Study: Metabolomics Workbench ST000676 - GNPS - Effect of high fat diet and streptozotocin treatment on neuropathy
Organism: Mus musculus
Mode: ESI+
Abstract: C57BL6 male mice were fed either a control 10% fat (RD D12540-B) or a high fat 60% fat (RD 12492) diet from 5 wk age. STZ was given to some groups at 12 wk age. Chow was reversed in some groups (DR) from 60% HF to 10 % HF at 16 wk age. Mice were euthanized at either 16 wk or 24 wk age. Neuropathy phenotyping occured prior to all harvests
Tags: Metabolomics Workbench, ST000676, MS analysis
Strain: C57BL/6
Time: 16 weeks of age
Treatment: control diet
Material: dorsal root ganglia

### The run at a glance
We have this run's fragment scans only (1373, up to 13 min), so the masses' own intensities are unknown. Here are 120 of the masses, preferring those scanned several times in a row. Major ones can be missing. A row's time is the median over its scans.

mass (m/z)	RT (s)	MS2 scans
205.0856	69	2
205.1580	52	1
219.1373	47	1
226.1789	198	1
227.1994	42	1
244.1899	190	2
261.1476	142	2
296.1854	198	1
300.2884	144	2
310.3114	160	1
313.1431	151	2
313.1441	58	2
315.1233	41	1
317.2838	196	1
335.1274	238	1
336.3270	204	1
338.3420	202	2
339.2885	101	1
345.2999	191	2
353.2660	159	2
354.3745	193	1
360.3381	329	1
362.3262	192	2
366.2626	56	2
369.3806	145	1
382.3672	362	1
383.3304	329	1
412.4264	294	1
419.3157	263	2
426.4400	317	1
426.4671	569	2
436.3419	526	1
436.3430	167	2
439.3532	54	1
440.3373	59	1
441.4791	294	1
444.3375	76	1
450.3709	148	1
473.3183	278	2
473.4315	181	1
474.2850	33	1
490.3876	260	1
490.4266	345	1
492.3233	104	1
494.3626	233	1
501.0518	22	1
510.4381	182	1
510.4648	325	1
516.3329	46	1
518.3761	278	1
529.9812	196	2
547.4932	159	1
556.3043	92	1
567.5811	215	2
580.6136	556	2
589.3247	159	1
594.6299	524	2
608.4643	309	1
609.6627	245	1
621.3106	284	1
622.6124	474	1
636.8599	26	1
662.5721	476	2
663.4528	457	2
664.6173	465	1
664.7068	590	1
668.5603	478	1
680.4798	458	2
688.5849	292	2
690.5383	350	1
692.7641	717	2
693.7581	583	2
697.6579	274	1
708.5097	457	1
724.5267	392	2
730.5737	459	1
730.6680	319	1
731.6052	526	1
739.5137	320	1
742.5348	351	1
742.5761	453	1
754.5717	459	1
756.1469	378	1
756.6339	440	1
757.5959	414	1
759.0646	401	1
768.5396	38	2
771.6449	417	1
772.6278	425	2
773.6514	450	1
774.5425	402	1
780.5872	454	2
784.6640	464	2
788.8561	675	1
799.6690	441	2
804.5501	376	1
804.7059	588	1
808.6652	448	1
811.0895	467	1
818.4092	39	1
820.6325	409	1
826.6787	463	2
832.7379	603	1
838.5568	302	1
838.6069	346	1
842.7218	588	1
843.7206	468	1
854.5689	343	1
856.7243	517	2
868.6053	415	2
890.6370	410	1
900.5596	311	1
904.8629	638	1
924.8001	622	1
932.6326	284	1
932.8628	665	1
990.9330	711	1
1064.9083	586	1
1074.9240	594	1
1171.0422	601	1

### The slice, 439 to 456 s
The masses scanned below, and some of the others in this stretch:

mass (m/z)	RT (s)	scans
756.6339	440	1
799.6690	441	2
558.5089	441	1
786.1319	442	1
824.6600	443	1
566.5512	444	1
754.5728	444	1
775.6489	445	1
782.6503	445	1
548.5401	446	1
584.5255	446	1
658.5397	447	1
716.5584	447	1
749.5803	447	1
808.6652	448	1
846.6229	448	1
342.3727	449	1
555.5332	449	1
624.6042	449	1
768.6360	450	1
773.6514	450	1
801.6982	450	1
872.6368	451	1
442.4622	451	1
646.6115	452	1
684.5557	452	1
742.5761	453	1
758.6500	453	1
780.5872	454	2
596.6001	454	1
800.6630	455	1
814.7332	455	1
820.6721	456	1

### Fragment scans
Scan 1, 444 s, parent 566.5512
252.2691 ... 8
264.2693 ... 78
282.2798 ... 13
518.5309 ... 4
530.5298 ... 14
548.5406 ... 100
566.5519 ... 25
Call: Cer 18:1;O2/18:0, C36H71NO3, [M+H]+; ceramide by its class-specific fragments. Double-bond positions are not determined.
Assigned peaks:
- 566.5519 = C36H72NO3+ precursor
- 548.5406 = C36H70NO2+ loss of H2O
- 530.5298 = C36H68NO+ loss of 2 H2O
- 518.5309 = C35H68NO+ loss of CH4O2
- 282.2798 = C18H36NO+
- 264.2693 = C18H34N+
- 252.2691 = C17H34N+

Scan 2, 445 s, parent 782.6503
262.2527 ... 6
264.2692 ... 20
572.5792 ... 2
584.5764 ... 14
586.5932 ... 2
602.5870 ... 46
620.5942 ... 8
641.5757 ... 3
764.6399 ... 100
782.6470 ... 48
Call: Likely formula C46H87NO8 ([M+H]+, ion C46H88NO8+). Likely class: Sphingolipids.
Assigned peaks:
- 782.6470 = C46H88NO8+ precursor
- 764.6399 = C46H86NO7+ loss of H2O
- 602.5870 = C40H76NO2+
- 584.5764 = C40H74NO+
- 264.2692 = C18H34N+
- 262.2527 = C18H32N+

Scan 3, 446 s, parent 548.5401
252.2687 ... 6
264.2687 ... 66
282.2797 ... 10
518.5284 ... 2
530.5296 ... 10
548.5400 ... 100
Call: Elutes with scan 1, and together they fit one molecule, C36H71NO3, as [M+H]+ there and [M+H-H2O]+ here. So this ion is probably C36H70NO2+.
Assigned peaks:
- 548.5400 = C36H70NO2+ precursor
- 530.5296 = C36H68NO+ loss of H2O
- 282.2797 = C18H36NO+
- 264.2687 = C18H34N+
- 252.2687 = C17H34N+

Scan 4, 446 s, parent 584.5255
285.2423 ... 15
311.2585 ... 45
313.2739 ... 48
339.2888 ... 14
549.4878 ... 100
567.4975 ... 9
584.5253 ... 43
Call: The fragments point to diacylglycerol: DG 16:0_16:1, C35H66O5, [M+NH4]+.
Assigned peaks:
- 584.5253 = C35H70NO5+ precursor
- 567.4975 = C35H67O5+ loss of NH3
- 549.4878 = C35H65O4+ loss of H2O + NH3
- 339.2888 = C21H39O3+
- 313.2739 = C19H37O3+
- 311.2585 = C19H35O3+
- 285.2423 = C17H33O3+

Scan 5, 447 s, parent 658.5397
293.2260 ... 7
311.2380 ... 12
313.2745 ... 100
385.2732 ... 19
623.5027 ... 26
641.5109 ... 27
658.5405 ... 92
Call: Lipid: DG 16:0_22:6 (C41H68O5, [M+NH4]+).
Assigned peaks:
- 658.5405 = C41H72NO5+ precursor
- 641.5109 = C41H69O5+ loss of NH3
- 623.5027 = C41H67O4+ loss of H2O + NH3
- 385.2732 = C25H37O3+
- 313.2745 = C19H37O3+
- 311.2380 = C22H31O+
- 293.2260 = C22H29+

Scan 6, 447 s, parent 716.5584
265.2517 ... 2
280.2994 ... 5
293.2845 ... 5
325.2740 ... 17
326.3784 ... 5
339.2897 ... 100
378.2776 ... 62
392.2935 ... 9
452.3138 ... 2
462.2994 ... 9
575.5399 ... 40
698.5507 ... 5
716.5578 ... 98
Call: Likely formula C40H78NO7P ([M+H]+, ion C40H79NO7P+). Likely class: Glycerophospholipids.
Assigned peaks:
- 716.5578 = C40H79NO7P+ precursor
- 698.5507 = C40H77NO6P+ loss of H2O
- 575.5399 = C38H71O3+
- 462.2994 = C23H45NO6P+
- 339.2897 = C21H39O3+
- 326.3784 = C22H48N+
- 325.2740 = C20H37O3+
- 293.2845 = C20H37O+
- 280.2994 = C19H38N+

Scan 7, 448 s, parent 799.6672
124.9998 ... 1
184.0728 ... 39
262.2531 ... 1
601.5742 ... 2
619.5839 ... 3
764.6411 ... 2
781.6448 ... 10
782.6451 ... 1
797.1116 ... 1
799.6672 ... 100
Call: SM 41:2;O2, C46H91N2O6P, [M+H]+; sphingomyelin by its class-specific fragments.
Assigned peaks:
- 799.6672 = C46H92N2O6P+ precursor
- 619.5839 = C44H75O+
- 184.0728 = C5H15NO4P+

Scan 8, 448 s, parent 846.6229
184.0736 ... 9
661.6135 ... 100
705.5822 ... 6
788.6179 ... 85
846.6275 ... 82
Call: Likely formula C46H88NO10P ([M+H]+, ion C46H89NO10P+). Likely class: Glycerophospholipids.
Assigned peaks:
- 846.6275 = C46H89NO10P+ precursor
- 788.6179 = C44H87NO8P+ loss of C2H2O2
- 661.6135 = C43H81O4+
- 184.0736 = C5H15NO4P+

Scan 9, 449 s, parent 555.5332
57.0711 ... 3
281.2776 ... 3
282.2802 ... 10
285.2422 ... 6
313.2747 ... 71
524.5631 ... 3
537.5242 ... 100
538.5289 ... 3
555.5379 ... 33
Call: Composition C35H71O4+; not identified further. Likely class: Glycerolipids.
Assigned peaks:
- 555.5379 = C35H71O4+ precursor
- 537.5242 = C35H69O3+ loss of H2O
- 313.2747 = C19H37O3+
- 285.2422 = C17H33O3+

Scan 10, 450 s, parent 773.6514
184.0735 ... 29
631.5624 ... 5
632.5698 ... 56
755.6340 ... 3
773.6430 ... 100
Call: SM 39:1;O2, C44H89N2O6P, [M+H]+; sphingomyelin by its class-specific fragments. Only the total of carbons and double bonds is known.
Assigned peaks:
- 184.0735 = C5H15NO4P+

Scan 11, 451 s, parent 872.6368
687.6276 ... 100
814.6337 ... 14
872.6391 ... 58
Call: Lipid: PS 42:2 (C48H90NO10P, [M+H]+).
Assigned peaks:
- 872.6391 = C48H91NO10P+ precursor
- 814.6337 = C46H89NO8P+ loss of C2H2O2
- 687.6276 = C45H83O4+

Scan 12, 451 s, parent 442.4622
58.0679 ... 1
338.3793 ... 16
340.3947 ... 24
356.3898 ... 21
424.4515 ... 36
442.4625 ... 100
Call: Composition C28H60NO2+; not identified further.
Assigned peaks:
- 442.4625 = C28H60NO2+ precursor
- 424.4515 = C28H58NO+ loss of H2O
- 356.3898 = C23H50NO+ loss of C5H10O
- 340.3947 = C23H50N+
- 338.3793 = C23H48N+

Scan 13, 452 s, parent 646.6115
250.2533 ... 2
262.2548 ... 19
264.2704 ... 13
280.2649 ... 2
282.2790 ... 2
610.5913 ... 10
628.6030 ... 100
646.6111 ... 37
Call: Likely formula C42H79NO3 ([M+H]+, ion C42H80NO3+). Likely class: Sphingolipids.
Assigned peaks:
- 646.6111 = C42H80NO3+ precursor
- 628.6030 = C42H78NO2+ loss of H2O
- 610.5913 = C42H76NO+ loss of 2 H2O

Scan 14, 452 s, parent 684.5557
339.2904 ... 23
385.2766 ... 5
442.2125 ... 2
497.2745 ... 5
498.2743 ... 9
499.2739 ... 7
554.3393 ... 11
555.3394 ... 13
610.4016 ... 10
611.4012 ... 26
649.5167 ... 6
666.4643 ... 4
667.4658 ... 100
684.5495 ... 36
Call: Fragments are those of a diacylglycerol. Mass fits DG 18:1_22:6, C43H70O5, as [M+NH4]+.
Assigned peaks:
- 684.5495 = C43H74NO5+ precursor
- 649.5167 = C43H69O4+ loss of H2O + NH3
- 339.2904 = C21H39O3+

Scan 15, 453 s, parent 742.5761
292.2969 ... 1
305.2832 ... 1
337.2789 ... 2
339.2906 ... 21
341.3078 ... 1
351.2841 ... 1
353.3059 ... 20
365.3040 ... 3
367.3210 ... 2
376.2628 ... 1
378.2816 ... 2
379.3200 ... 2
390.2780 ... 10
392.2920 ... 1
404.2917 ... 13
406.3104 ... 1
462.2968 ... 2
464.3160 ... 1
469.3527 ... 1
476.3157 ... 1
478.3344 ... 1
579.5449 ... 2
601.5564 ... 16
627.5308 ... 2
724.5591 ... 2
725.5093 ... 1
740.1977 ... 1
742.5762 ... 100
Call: Likely formula C42H80NO7P ([M+H]+, ion C42H81NO7P+). Likely class: Glycerophospholipids.
Assigned peaks:
- 742.5762 = C42H81NO7P+ precursor
- 601.5564 = C40H73O3+
- 476.3157 = C24H47NO6P+
- 462.2968 = C23H45NO6P+
- 404.2917 = C21H43NO4P+
- 379.3200 = C24H43O3+
- 367.3210 = C23H43O3+
- 365.3040 = C23H41O3+
- 353.3059 = C22H41O3+
- 339.2906 = C21H39O3+

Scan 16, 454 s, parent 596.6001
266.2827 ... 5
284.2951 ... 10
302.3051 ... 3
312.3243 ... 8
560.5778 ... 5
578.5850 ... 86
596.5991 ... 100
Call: Cer 38:0;O2, C38H77NO3, [M+H]+ (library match). Belongs to ceramide.
Assigned peaks:
- 596.5991 = C38H78NO3+ precursor
- 578.5850 = C38H76NO2+ loss of H2O
- 560.5778 = C38H74NO+ loss of 2 H2O
- 302.3051 = C18H40NO2+
- 284.2951 = C18H38NO+

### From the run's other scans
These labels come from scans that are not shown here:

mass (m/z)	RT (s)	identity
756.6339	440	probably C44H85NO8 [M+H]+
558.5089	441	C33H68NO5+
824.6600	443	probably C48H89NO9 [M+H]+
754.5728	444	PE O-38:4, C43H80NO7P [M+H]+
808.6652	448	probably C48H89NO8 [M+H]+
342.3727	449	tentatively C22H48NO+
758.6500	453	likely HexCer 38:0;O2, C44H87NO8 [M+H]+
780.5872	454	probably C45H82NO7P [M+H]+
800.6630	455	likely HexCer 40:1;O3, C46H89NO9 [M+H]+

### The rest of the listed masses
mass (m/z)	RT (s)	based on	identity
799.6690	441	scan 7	SM 41:2;O2, C46H91N2O6P [M+H]+
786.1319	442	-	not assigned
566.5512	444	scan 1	Cer 18:1;O2/18:0, C36H71NO3 [M+H]+
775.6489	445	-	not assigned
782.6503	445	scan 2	probably C46H87NO8 [M+H]+
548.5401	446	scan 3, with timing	probably [M+H-H2O]+ of the molecule that gives 566.5512 (Cer 18:1;O2/18:0)
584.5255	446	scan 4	DG 16:0_16:1, C35H66O5 [M+NH4]+
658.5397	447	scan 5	DG 16:0_22:6, C41H68O5 [M+NH4]+
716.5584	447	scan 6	probably C40H78NO7P [M+H]+
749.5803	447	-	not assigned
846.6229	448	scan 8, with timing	probably C46H88NO10P [M+H]+, though it may just be [M+K]+ of the molecule that gives 808.6652 (C48H89NO8)
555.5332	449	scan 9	C35H71O4+
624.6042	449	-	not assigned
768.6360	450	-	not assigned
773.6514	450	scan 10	SM 39:1;O2, C44H89N2O6P [M+H]+
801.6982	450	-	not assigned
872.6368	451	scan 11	PS 42:2, C48H90NO10P [M+H]+
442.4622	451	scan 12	C28H60NO2+
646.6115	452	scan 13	probably C42H79NO3 [M+H]+
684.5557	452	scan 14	DG 18:1_22:6, C43H70O5 [M+NH4]+
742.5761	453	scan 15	probably C42H80NO7P [M+H]+
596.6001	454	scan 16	putatively Cer 38:0;O2, C38H77NO3 [M+H]+
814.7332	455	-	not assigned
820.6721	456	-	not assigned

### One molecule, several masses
- At 444 s, 2 masses probably come from one molecule, Cer 18:1;O2/18:0 (C36H71NO3): 566.5512 [M+H]+ and 548.5401 [M+H-H2O]+.